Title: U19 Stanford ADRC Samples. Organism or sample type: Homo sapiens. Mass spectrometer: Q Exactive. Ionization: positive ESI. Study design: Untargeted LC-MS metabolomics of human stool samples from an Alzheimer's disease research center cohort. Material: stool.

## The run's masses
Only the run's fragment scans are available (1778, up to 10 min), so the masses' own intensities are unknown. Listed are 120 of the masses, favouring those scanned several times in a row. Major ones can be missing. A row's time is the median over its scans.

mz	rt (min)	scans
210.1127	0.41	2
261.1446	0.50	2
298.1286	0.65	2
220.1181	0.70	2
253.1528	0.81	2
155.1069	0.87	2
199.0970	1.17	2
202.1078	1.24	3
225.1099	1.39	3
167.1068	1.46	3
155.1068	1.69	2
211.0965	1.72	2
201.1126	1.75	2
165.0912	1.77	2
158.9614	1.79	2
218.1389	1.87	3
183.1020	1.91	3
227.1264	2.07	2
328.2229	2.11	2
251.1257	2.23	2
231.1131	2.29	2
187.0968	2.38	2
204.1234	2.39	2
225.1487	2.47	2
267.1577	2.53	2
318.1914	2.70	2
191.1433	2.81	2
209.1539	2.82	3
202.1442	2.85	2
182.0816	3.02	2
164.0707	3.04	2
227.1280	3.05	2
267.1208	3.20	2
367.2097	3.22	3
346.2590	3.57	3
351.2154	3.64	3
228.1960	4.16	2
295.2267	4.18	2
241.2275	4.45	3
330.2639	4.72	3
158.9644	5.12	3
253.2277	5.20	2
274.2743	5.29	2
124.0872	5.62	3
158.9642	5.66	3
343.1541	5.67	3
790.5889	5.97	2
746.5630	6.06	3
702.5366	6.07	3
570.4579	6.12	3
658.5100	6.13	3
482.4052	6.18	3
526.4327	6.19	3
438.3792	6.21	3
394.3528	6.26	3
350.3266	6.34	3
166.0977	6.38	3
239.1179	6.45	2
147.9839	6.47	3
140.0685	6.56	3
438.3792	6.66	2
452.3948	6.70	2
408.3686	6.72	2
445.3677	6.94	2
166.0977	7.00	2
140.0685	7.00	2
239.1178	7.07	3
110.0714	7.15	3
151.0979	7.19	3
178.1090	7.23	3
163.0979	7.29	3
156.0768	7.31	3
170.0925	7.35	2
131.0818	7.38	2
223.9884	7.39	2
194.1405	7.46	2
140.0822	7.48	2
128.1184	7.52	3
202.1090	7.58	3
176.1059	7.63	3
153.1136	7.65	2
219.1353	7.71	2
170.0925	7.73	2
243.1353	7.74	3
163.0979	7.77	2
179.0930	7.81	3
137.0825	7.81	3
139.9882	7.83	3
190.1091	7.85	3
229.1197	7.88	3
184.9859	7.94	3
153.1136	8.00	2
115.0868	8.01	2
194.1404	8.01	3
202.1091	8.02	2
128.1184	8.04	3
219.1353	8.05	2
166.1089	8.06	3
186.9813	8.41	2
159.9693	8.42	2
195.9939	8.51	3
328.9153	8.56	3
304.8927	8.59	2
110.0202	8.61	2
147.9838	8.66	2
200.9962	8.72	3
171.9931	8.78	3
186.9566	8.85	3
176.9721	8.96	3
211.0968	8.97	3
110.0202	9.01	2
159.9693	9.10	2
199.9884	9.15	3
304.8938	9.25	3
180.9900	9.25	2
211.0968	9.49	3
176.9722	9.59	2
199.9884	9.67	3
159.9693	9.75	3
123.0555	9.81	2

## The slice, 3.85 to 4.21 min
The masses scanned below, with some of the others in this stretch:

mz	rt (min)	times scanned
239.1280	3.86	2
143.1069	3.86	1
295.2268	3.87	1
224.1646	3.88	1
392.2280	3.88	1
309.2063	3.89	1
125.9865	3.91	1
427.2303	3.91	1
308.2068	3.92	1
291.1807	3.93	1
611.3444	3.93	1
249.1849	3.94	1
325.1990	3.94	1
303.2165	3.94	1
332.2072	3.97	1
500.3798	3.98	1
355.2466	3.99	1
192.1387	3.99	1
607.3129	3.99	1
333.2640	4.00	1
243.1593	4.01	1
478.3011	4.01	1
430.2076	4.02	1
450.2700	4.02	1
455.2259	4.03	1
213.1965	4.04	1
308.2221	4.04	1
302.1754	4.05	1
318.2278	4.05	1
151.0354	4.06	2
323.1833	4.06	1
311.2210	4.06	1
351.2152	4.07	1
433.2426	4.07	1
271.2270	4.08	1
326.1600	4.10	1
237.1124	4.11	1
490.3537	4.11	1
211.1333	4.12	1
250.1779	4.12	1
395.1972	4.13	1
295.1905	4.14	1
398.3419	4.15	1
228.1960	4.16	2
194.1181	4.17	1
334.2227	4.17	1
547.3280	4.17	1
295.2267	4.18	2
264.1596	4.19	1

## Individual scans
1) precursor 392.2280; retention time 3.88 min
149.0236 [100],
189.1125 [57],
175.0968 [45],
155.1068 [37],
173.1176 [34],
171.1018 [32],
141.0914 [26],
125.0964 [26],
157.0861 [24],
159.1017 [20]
Best ion formula, uncertain: C18H34NO8+. The call may need more than this one scan. Confidence 0.65.
Structure candidates for C18H30O8 [M+NH4]+, most likely first: 6-[6-(5-carboxypentanoyloxy)hexoxy]-6-oxohexanoic acid, O=C(O)CCCCC(=O)OCCCCCCOC(=O)CCCCC(=O)O 0.10; 6-[4-(5-carboxypentanoyloxy)hexoxy]-6-oxohexanoic acid, CCC(CCCOC(=O)CCCCC(=O)O)OC(=O)CCCCC(=O)O 0.03; none of these 0.87
Peak formulas, by exact mass: m/z 125.0964 C8H13O+; m/z 141.0914 C8H13O2+; m/z 149.0236 C8H5O3+; m/z 155.1068 C9H15O2+; m/z 157.0861 C8H13O3+; m/z 159.1017 C8H15O3+; m/z 171.1018 C9H15O3+; m/z 173.1176 C9H17O3+; m/z 175.0968 C8H15O4+; m/z 189.1125 C9H17O4+

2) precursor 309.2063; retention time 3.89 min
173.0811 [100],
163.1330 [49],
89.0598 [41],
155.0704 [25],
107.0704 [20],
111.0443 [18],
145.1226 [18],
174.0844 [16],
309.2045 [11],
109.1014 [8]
Ion formula C18H29O4+; adduct and structure open. A better scan would help confirm this. Confidence 0.95.
Peak formulas, by exact mass: m/z 107.0704 C4H11O3+; m/z 109.1014 C8H13+; m/z 111.0443 C6H7O2+; m/z 145.1226 C8H17O2+; m/z 155.0704 C8H11O3+; m/z 163.1330 C8H19O3+; m/z 173.0811 C8H13O4+; m/z 309.2045 C18H29O4+ precursor

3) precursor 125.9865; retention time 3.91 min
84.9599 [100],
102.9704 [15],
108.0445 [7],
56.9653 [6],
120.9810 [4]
Reads as calcium adduct ion (CaC3H4NO2+). Confidence 0.65.

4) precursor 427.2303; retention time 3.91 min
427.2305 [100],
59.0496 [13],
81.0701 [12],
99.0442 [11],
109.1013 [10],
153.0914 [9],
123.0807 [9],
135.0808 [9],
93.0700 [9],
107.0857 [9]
Best ion formula, uncertain: C20H36NaO8+. A better scan would help confirm this. Confidence 0.73.
Peak formulas, by exact mass: m/z 59.0496 C3H7O+; m/z 81.0701 C6H9+; m/z 93.0700 C7H9+; m/z 99.0442 C5H7O2+; m/z 107.0857 C8H11+; m/z 109.1013 C8H13+; m/z 123.0807 C8H11O+; m/z 135.0808 C9H11O+; m/z 153.0914 C9H13O2+; m/z 427.2305 C20H36NaO8+ precursor

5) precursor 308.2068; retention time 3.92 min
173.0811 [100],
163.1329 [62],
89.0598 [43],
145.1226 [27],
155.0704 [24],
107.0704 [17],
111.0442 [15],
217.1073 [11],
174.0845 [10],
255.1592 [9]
Ion formula C14H30NO6+; adduct and structure open. Confidence 1.00.
Peak formulas, by exact mass: m/z 89.0598 C4H9O2+; m/z 107.0704 C4H11O3+; m/z 111.0442 C6H7O2+; m/z 145.1226 C8H17O2+; m/z 155.0704 C8H11O3+; m/z 163.1329 C8H19O3+; m/z 255.1592 C14H23O4+ (2 H2O + NH3 lost)

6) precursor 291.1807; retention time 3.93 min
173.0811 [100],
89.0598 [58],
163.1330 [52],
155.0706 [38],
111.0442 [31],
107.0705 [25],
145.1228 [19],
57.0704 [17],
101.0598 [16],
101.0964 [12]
Ion C14H27O6+, likely [M+H]+ of C14H26O6; structure open. Confidence 0.97.
Structure candidates for C14H26O6 [M+H]+, most likely first: 6-[2-(2-butoxyethoxy)ethoxy]-6-oxohexanoic acid, CCCCOCCOCCOC(=O)CCCCC(=O)O 0.46; none of these 0.54
Peak formulas, by exact mass: m/z 57.0704 C4H9+; m/z 89.0598 C4H9O2+; m/z 101.0598 C5H9O2+; m/z 101.0964 C6H13O+; m/z 107.0705 C4H11O3+; m/z 111.0442 C6H7O2+; m/z 145.1228 C8H17O2+; m/z 155.0706 C8H11O3+; m/z 163.1330 C8H19O3+; m/z 173.0811 C8H13O4+

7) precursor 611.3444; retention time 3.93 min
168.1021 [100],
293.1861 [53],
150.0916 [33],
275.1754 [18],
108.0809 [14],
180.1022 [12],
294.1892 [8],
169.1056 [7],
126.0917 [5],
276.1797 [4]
Best ion formula, uncertain: C33H47N4O7+. Confidence 0.85. Class: Tetrapyrroles and derivatives.
Peak formulas, by exact mass: m/z 108.0809 C7H10N+; m/z 126.0917 C7H12NO+; m/z 150.0916 C9H12NO+; m/z 168.1021 C9H14NO2+; m/z 180.1022 C10H14NO2+; m/z 275.1754 C16H23N2O2+; m/z 293.1861 C16H25N2O3+

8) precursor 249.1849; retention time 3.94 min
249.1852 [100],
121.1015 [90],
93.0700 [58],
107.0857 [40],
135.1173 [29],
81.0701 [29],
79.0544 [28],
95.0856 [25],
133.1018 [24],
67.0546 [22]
Precursor ion composition C16H25O2+; no structure assigned.
Peak formulas, by exact mass: m/z 67.0546 C5H7+; m/z 79.0544 C6H7+; m/z 81.0701 C6H9+; m/z 93.0700 C7H9+; m/z 95.0856 C7H11+; m/z 107.0857 C8H11+; m/z 121.1015 C9H13+; m/z 133.1018 C10H13+; m/z 135.1173 C10H15+; m/z 249.1852 C16H25O2+ precursor

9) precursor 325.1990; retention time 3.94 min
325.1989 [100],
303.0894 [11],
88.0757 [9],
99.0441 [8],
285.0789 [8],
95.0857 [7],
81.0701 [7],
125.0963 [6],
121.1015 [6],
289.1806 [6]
Ion C16H30NaO5+, likely [M+Na]+ of C16H30O5; structure open. This ion alone may not settle the call. Confidence 0.87.
Peak formulas, by exact mass: m/z 81.0701 C6H9+; m/z 95.0857 C7H11+; m/z 99.0441 C5H7O2+; m/z 121.1015 C9H13+; m/z 125.0963 C8H13O+; m/z 325.1989 C16H30NaO5+ precursor

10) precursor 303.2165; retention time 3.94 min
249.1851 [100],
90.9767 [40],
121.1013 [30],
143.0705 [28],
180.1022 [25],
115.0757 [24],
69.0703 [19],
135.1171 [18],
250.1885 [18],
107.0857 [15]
Elutes with scan 9, and together they fit one molecule, C16H30O5, as [M+Na]+ there and [M+H]+ here. A weak lead: FA 16:1;O3, C16H30O5, [M+H]+. Confidence 0.51.
Peak formulas, by exact mass: m/z 69.0703 C5H9+; m/z 107.0857 C8H11+; m/z 115.0757 C6H11O2+; m/z 121.1013 C9H13+; m/z 135.1171 C10H15+; m/z 143.0705 C7H11O3+; m/z 249.1851 C16H25O2+ (3 H2O lost)

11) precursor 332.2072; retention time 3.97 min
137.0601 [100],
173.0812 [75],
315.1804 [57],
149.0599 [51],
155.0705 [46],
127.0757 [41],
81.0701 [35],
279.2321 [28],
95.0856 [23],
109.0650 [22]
Ion C16H30NO6+, likely [M+NH4]+ of C16H26O6; structure open. Confidence 0.91.
Peak formulas, by exact mass: m/z 81.0701 C6H9+; m/z 95.0856 C7H11+; m/z 109.0650 C7H9O+; m/z 127.0757 C7H11O2+; m/z 137.0601 C8H9O2+; m/z 149.0599 C9H9O2+; m/z 155.0705 C8H11O3+; m/z 173.0812 C8H13O4+; m/z 315.1804 C16H27O6+ (NH3 lost)

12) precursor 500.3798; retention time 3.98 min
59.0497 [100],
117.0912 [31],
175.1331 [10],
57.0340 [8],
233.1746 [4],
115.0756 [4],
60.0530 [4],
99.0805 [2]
[M+NH4]+ of C24H50O9, probably PPG (8), CC(O)COC(C)COC(C)COC(C)COC(C)COC(C)COC(C)COC(C)CO. Confidence 0.72. Class: Organooxygen compounds.
Structure candidates for C24H50O9 [M+NH4]+, most likely first: PPG (8), CC(O)COC(C)COC(C)COC(C)COC(C)COC(C)COC(C)COC(C)CO 0.72; CC(O)COC(C)COC(C)COC(C)COCC(C)OCC(C)OCC(C)OCC(C)O 0.06; none of these 0.22
Peak formulas, by exact mass: m/z 57.0340 C3H5O+; m/z 59.0497 C3H7O+; m/z 117.0912 C6H13O2+; m/z 175.1331 C9H19O3+; m/z 233.1746 C12H25O4+

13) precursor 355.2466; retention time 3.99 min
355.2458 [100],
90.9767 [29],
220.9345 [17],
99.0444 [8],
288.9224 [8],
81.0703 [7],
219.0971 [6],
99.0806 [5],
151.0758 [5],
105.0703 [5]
Ion formula C18H36NaO5+; adduct and structure open. This ion alone may not settle the call.

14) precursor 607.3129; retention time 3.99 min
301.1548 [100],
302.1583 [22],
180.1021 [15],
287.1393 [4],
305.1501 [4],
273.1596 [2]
Best ion formula, uncertain: C33H43N4O7+. Confidence 0.81. Class: Tetrapyrroles and derivatives.
Peak formulas, by exact mass: m/z 180.1021 C10H14NO2+; m/z 287.1393 C16H19N2O3+; m/z 301.1548 C17H21N2O3+; m/z 305.1501 C16H21N2O4+

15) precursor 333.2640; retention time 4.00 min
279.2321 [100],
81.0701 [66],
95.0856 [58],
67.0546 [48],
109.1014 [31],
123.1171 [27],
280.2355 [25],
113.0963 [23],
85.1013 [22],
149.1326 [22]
Ion C18H37O5+, likely [M+H]+ of C18H36O5; structure open. Confidence 0.99. Class: Fatty Acyls.
Structure candidates for C18H36O5 [M+H]+, most likely first: CCCCCC(O)C(O)CC(O)CCCCCCCCC(=O)O (in silico) 0.05; 9,10,13-trihydroxystearic acid, CCCCCC(O)CCC(O)C(O)CCCCCCCC(=O)O 0.04; 9,12,13-trihydroxyoctadecanoic acid, CCCCCC(O)C(O)CCC(O)CCCCCCCC(=O)O (in silico) 0.03; none of these 0.88
Peak formulas, by exact mass: m/z 67.0546 C5H7+; m/z 81.0701 C6H9+; m/z 85.1013 C6H13+; m/z 95.0856 C7H11+; m/z 109.1014 C8H13+; m/z 113.0963 C7H13O+; m/z 123.1171 C9H15+; m/z 149.1326 C11H17+; m/z 279.2321 C18H31O2+ (3 H2O lost)

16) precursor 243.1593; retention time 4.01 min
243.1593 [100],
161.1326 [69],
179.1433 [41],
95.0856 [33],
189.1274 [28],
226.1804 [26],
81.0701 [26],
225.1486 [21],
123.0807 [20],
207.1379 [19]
Precursor loses H2O to 225.1486, 2 H2O to 207.1379, 3 H2O to 189.1274, CH2O2 + H2O to 179.1433. Fragments with one fitting formula: 123.0807 C8H11O+, 95.0856 C7H11+, 81.0701 C6H9+. No confident formula. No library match.

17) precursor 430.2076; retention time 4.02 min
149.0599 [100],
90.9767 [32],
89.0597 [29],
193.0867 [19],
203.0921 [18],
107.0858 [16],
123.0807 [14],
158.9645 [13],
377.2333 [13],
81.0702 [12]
Ion C20H32NO9+, likely [M+NH4]+ of C20H28O9; structure open. Confidence 0.76.
Peak formulas, by exact mass: m/z 81.0702 C6H9+; m/z 89.0597 C4H9O2+; m/z 107.0858 C8H11+; m/z 123.0807 C8H11O+; m/z 149.0599 C9H9O2+; m/z 193.0867 C11H13O3+; m/z 203.0921 C9H15O5+

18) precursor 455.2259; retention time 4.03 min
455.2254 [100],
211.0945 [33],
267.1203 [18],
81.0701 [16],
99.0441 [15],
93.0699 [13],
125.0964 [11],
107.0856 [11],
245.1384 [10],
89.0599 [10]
Best ion formula, uncertain: C21H36NaO9+.
Peak formulas, by exact mass: m/z 81.0701 C6H9+; m/z 89.0599 C4H9O2+; m/z 93.0699 C7H9+; m/z 99.0441 C5H7O2+; m/z 107.0856 C8H11+; m/z 125.0964 C8H13O+; m/z 211.0945 C9H16NaO4+; m/z 245.1384 C12H21O5+; m/z 267.1203 C12H20NaO5+; m/z 455.2254 C21H36NaO9+ precursor

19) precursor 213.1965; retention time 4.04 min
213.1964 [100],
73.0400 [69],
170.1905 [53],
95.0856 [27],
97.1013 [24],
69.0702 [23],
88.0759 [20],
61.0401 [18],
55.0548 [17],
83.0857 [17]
Ion C12H25N2O+, likely [M+H]+ of C12H24N2O; structure open. Confidence 0.74.
Structure candidates for C12H24N2O [M+H]+, most likely first: C=CCCCCCCCCCNC(N)=O (in silico) 0.20; none of these 0.80
Peak formulas, by exact mass: m/z 55.0548 C4H7+; m/z 69.0702 C5H9+; m/z 73.0400 C2H5N2O+; m/z 83.0857 C6H11+; m/z 88.0759 C4H10NO+; m/z 95.0856 C7H11+; m/z 97.1013 C7H13+; m/z 170.1905 C11H24N+ (HNCO lost); m/z 213.1964 C12H25N2O+ precursor

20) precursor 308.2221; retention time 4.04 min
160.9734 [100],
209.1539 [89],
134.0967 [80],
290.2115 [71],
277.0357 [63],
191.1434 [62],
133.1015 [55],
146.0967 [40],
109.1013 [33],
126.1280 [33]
Ion formula C18H30NO3+; adduct and structure open. Confidence 0.98.
Peak formulas, by exact mass: m/z 109.1013 C8H13+; m/z 126.1280 C8H16N+; m/z 133.1015 C10H13+; m/z 134.0967 C9H12N+; m/z 146.0967 C10H12N+; m/z 191.1434 C13H19O+; m/z 209.1539 C13H21O2+ (C5H9NO lost); m/z 290.2115 C18H28NO2+ (H2O lost)

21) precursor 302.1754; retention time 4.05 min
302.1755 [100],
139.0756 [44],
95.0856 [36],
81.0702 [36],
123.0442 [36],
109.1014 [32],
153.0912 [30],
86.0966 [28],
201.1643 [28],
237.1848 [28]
Ion C18H24NO3+, likely [M+H]+ of C18H23NO3; structure open. Confidence 0.80.
Structure candidates for C18H23NO3 [M+H]+, most likely first: O=C(C=CC=CCCc1ccc(O)c(O)c1)N1CCCCC1 (in silico) 0.21; none of these 0.79
Peak formulas, by exact mass: m/z 81.0702 C6H9+; m/z 86.0966 C5H12N+; m/z 95.0856 C7H11+; m/z 109.1014 C8H13+; m/z 123.0442 C7H7O2+; m/z 139.0756 C8H11O2+; m/z 153.0912 C9H13O2+; m/z 201.1643 C15H21+; m/z 302.1755 C18H24NO3+ precursor

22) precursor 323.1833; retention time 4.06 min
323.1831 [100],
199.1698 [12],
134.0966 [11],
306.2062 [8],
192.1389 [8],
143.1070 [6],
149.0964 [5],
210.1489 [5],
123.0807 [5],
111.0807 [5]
Ion C16H28NaO5+, likely [M+Na]+ of C16H28O5; structure open. This ion alone may not settle the call. Confidence 0.89.
Peak formulas, by exact mass: m/z 111.0807 C7H11O+; m/z 123.0807 C8H11O+; m/z 143.1070 C8H15O2+; m/z 149.0964 C10H13O+; m/z 199.1698 C12H23O2+; m/z 323.1831 C16H28NaO5+ precursor

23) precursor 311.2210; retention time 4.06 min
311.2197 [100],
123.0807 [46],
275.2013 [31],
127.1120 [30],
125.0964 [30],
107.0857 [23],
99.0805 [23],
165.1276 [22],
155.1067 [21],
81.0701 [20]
Precursor loses 2 H2O to 275.2013. Ranked ion formulas (unconfirmed): C18H31O4+ 0.84. If C18H31O4+: fragments: 275.2013 C18H27O2+, 165.1276 C11H17O+, 155.1067 C9H15O2+, 127.1120 C8H15O+, 125.0964 C8H13O+, 123.0807 C8H11O+, 107.0857 C8H11+, 99.0805 C6H11O+, 81.0701 C6H9+. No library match. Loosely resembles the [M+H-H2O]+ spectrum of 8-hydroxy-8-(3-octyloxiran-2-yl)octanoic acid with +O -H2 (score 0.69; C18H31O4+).

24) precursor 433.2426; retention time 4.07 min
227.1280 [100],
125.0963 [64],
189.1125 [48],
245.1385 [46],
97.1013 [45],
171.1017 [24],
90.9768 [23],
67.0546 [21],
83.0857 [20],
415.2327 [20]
Best ion formula, uncertain: C21H37O9+.
Peak formulas, by exact mass: m/z 67.0546 C5H7+; m/z 83.0857 C6H11+; m/z 97.1013 C7H13+; m/z 125.0963 C8H13O+; m/z 171.1017 C9H15O3+; m/z 189.1125 C9H17O4+; m/z 227.1280 C12H19O4+; m/z 245.1385 C12H21O5+; m/z 415.2327 C21H35O8+ (H2O lost)

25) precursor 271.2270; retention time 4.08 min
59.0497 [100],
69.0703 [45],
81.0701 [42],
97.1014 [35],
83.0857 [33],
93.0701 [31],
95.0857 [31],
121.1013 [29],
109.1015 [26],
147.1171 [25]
Fragments with one fitting formula: 109.1015 C8H13+, 97.1014 C7H13+, 95.0857 C7H11+, 83.0857 C6H11+, 81.0701 C6H9+, 69.0703 C5H9+, 59.0497 C3H7O+. No confident formula. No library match.

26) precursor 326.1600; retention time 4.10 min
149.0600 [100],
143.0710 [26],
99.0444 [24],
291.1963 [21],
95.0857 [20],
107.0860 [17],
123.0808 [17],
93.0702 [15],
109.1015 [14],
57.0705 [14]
Ion C16H24NO6+, likely [M+NH4]+ of C16H20O6; structure open. Confidence 0.94. Class: Benzene and substituted derivatives.
Structure candidates for C16H20O6 [M+NH4]+, most likely first: CC(=O)CCC(=O)OCCOCCOC(=O)c1ccccc1 (in silico) 0.14; none of these 0.86
Peak formulas, by exact mass: m/z 57.0705 C4H9+; m/z 93.0702 C7H9+; m/z 95.0857 C7H11+; m/z 99.0444 C5H7O2+; m/z 107.0860 C8H11+; m/z 109.1015 C8H13+; m/z 123.0808 C8H11O+; m/z 143.0710 C7H11O3+; m/z 149.0600 C9H9O2+

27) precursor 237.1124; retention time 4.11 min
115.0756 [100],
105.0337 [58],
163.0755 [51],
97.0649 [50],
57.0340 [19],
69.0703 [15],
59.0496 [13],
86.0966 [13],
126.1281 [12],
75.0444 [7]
Fragments with one fitting formula: 115.0756 C6H11O2+, 97.0649 C6H9O+, 86.0966 C5H12N+, 75.0444 C3H7O2+, 69.0703 C5H9+, 59.0496 C3H7O+, 57.0340 C3H5O+. No confident formula. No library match.

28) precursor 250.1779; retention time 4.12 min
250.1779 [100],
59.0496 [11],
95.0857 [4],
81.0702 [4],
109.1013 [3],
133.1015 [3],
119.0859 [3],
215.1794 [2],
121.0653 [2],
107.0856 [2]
Tentatively 13-aminotridec-8-enoic acid, NCCCCC=CCCCCCCC(=O)O or a related isomer (C13H25NO2, [M+Na]+). Confidence 0.62. Class: Fatty Acyls. This ion alone may not settle the call.
Peak formulas, by exact mass: m/z 59.0496 C3H7O+; m/z 81.0702 C6H9+; m/z 95.0857 C7H11+; m/z 107.0856 C8H11+; m/z 109.1013 C8H13+; m/z 119.0859 C9H11+; m/z 121.0653 C8H9O+; m/z 133.1015 C10H13+; m/z 250.1779 C13H25NNaO2+ precursor

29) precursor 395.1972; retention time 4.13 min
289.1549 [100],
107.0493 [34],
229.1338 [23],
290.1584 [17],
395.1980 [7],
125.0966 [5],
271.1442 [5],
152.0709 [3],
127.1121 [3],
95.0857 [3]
Ion C23H27N2O4+, likely [M+H]+ of C23H26N2O4; structure open. Confidence 0.96.
Peak formulas, by exact mass: m/z 107.0493 C7H7O+; m/z 125.0966 C8H13O+; m/z 229.1338 C14H17N2O+; m/z 271.1442 C16H19N2O2+; m/z 289.1549 C16H21N2O3+; m/z 395.1980 C23H27N2O4+ precursor

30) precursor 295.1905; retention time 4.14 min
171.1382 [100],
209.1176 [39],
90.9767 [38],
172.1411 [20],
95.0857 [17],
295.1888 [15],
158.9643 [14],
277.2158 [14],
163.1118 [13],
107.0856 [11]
Ion C17H27O4+, likely [M+H]+ of C17H26O4; structure open. Confidence 0.78.
Peak formulas, by exact mass: m/z 95.0857 C7H11+; m/z 107.0856 C8H11+; m/z 163.1118 C11H15O+; m/z 171.1382 C10H19O2+; m/z 209.1176 C12H17O3+ (C5H10O lost); m/z 295.1888 C17H27O4+ precursor

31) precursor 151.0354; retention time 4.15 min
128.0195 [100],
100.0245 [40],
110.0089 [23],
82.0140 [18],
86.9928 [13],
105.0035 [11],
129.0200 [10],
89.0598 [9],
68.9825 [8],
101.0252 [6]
Reads as magnesium adduct ion (MgC5H7N2O2+). Confidence 0.79.

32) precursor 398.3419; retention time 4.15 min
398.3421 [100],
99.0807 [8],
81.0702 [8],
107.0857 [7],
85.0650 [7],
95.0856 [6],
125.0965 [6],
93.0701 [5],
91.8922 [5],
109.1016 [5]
Best ion formula, uncertain: C27H44NO+. Confidence 0.79.
Peak formulas, by exact mass: m/z 81.0702 C6H9+; m/z 85.0650 C5H9O+; m/z 93.0701 C7H9+; m/z 95.0856 C7H11+; m/z 99.0807 C6H11O+; m/z 107.0857 C8H11+; m/z 109.1016 C8H13+; m/z 125.0965 C8H13O+; m/z 398.3421 C27H44NO+ precursor

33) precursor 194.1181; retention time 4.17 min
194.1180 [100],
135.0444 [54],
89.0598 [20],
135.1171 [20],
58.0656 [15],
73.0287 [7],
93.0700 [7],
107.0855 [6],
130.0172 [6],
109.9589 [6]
Best ion formula, uncertain: C11H16NO2+. Confidence 0.62.
Structure candidates, most likely first: (3-carboxyphenyl)methyl-trimethylazanium, C[N+](C)(C)Cc1cccc(C(=O)O)c1 as [M]+ 0.34; (4-carboxyphenyl)methyl-trimethylazanium, C[N+](C)(C)Cc1ccc(C(=O)O)cc1 as [M]+ 0.12; 1,3-Benzodioxolylbutanamine, CCC(N)Cc1ccc2c(c1)OCO2 as [M+H]+ 0.05; none of these 0.49
Peak formulas, by exact mass: m/z 58.0656 C3H8N+; m/z 73.0287 C3H5O2+; m/z 93.0700 C7H9+; m/z 107.0855 C8H11+ (C3H5NO2 lost); m/z 135.0444 C8H7O2+ (C3H9N lost); m/z 135.1171 C10H15+ (CHNO2 lost); m/z 194.1180 C11H16NO2+ precursor

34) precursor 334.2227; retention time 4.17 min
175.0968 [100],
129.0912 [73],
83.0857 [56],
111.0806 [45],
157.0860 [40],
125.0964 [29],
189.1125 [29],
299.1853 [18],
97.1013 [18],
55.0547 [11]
Ion C16H32NO6+, likely [M+NH4]+ of C16H28O6; structure open. Confidence 0.98.
Peak formulas, by exact mass: m/z 55.0547 C4H7+; m/z 83.0857 C6H11+; m/z 97.1013 C7H13+; m/z 111.0806 C7H11O+; m/z 125.0964 C8H13O+; m/z 129.0912 C7H13O2+; m/z 157.0860 C8H13O3+; m/z 175.0968 C8H15O4+; m/z 189.1125 C9H17O4+; m/z 299.1853 C16H27O5+ (H2O + NH3 lost)

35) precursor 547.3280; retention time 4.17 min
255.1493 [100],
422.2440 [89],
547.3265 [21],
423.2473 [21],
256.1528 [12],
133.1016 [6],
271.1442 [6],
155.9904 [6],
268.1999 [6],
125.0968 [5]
Ion C32H43N4O4+, likely [M+H]+ of C32H42N4O4; structure open. Confidence 0.77. Class: Tetrapyrroles and derivatives.
Peak formulas, by exact mass: m/z 125.0968 C8H13O+; m/z 133.1016 C10H13+; m/z 255.1493 C16H19N2O+; m/z 271.1442 C16H19N2O2+; m/z 422.2440 C25H32N3O3+; m/z 547.3265 C32H43N4O4+ precursor

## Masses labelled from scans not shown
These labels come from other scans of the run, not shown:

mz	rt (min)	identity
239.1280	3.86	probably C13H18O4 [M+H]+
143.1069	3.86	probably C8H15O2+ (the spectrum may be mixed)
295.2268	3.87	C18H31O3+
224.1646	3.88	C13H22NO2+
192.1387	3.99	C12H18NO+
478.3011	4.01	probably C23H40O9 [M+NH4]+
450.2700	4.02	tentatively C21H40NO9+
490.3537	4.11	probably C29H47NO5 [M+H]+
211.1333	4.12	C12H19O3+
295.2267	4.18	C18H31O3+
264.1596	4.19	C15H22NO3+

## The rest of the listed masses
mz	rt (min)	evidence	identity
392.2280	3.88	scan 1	tentatively C18H34NO8+
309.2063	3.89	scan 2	probably C18H29O4+
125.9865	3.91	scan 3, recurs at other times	probably a calcium adduct ion (perhaps background, or a peak's tail)
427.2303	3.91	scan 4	tentatively C20H36NaO8+
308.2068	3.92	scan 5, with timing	probably [M+NH4]+ of the molecule that gives 291.1807 (C14H26O6)
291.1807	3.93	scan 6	probably C14H26O6 [M+H]+
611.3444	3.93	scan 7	tentatively C33H47N4O7+
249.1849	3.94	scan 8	C16H25O2+
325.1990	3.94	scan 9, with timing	probably [M+Na]+ of the molecule that gives 303.2165 (tentatively FA 16:1;O3)
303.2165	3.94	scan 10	tentatively FA 16:1;O3, C16H30O5 [M+H]+
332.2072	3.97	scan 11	probably C16H26O6 [M+NH4]+
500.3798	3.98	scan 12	likely PPG (8), C24H50O9 [M+NH4]+, usually a lab contaminant
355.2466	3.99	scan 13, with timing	probably [M+Na]+ of the molecule that gives 333.2640 (C18H36O5)
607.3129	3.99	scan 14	tentatively C33H43N4O7+
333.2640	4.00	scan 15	probably C18H36O5 [M+H]+
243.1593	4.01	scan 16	no label
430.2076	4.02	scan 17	probably C20H28O9 [M+NH4]+
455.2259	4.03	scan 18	tentatively C21H36NaO9+
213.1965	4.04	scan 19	probably C12H24N2O [M+H]+
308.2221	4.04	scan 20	C18H30NO3+
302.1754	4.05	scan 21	probably C18H23NO3 [M+H]+
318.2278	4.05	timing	probably [M+NH4]+ of the molecule that gives 323.1833 (C16H28O5)
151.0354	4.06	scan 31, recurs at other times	probably a magnesium adduct ion (perhaps background, or a peak's tail)
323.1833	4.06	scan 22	probably C16H28O5 [M+Na]+
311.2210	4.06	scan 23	no label
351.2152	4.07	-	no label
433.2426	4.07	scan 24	tentatively C21H37O9+
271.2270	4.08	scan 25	no label
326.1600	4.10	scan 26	probably C16H20O6 [M+NH4]+
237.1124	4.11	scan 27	no label
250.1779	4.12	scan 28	tentatively 13-aminotridec-8-enoic acid or an isomer, C13H25NO2 [M+Na]+
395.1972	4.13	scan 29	probably C23H26N2O4 [M+H]+
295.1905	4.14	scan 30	probably C17H26O4 [M+H]+
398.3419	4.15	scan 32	tentatively C27H44NO+
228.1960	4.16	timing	probably [M+H]+ of the molecule that gives 250.1779 (tentatively 13-aminotridec-8-enoic acid or an isomer)
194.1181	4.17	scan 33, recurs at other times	tentatively C11H16NO2+ (perhaps background, or a peak's tail)
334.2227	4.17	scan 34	probably C16H28O6 [M+NH4]+
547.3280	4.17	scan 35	probably C32H42N4O4 [M+H]+

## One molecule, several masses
- At 3.93 min, 2 masses probably come from one molecule, C14H26O6: 291.1807 [M+H]+ and 308.2068 [M+NH4]+.
- At 3.94 min, 2 masses probably come from one molecule, tentatively FA 16:1;O3 (C16H30O5): 303.2165 [M+H]+ and 325.1990 [M+Na]+.
- At 4.00 min, 2 masses probably come from one molecule, C18H36O5: 333.2640 [M+H]+ and 355.2466 [M+Na]+.
- At 4.06 min, 2 masses probably come from one molecule, C16H28O5: 323.1833 [M+Na]+ and 318.2278 [M+NH4]+.
- At 4.12 min, 2 masses probably come from one molecule, tentatively 13-aminotridec-8-enoic acid or an isomer (C13H25NO2): 250.1779 [M+Na]+ and 228.1960 [M+H]+.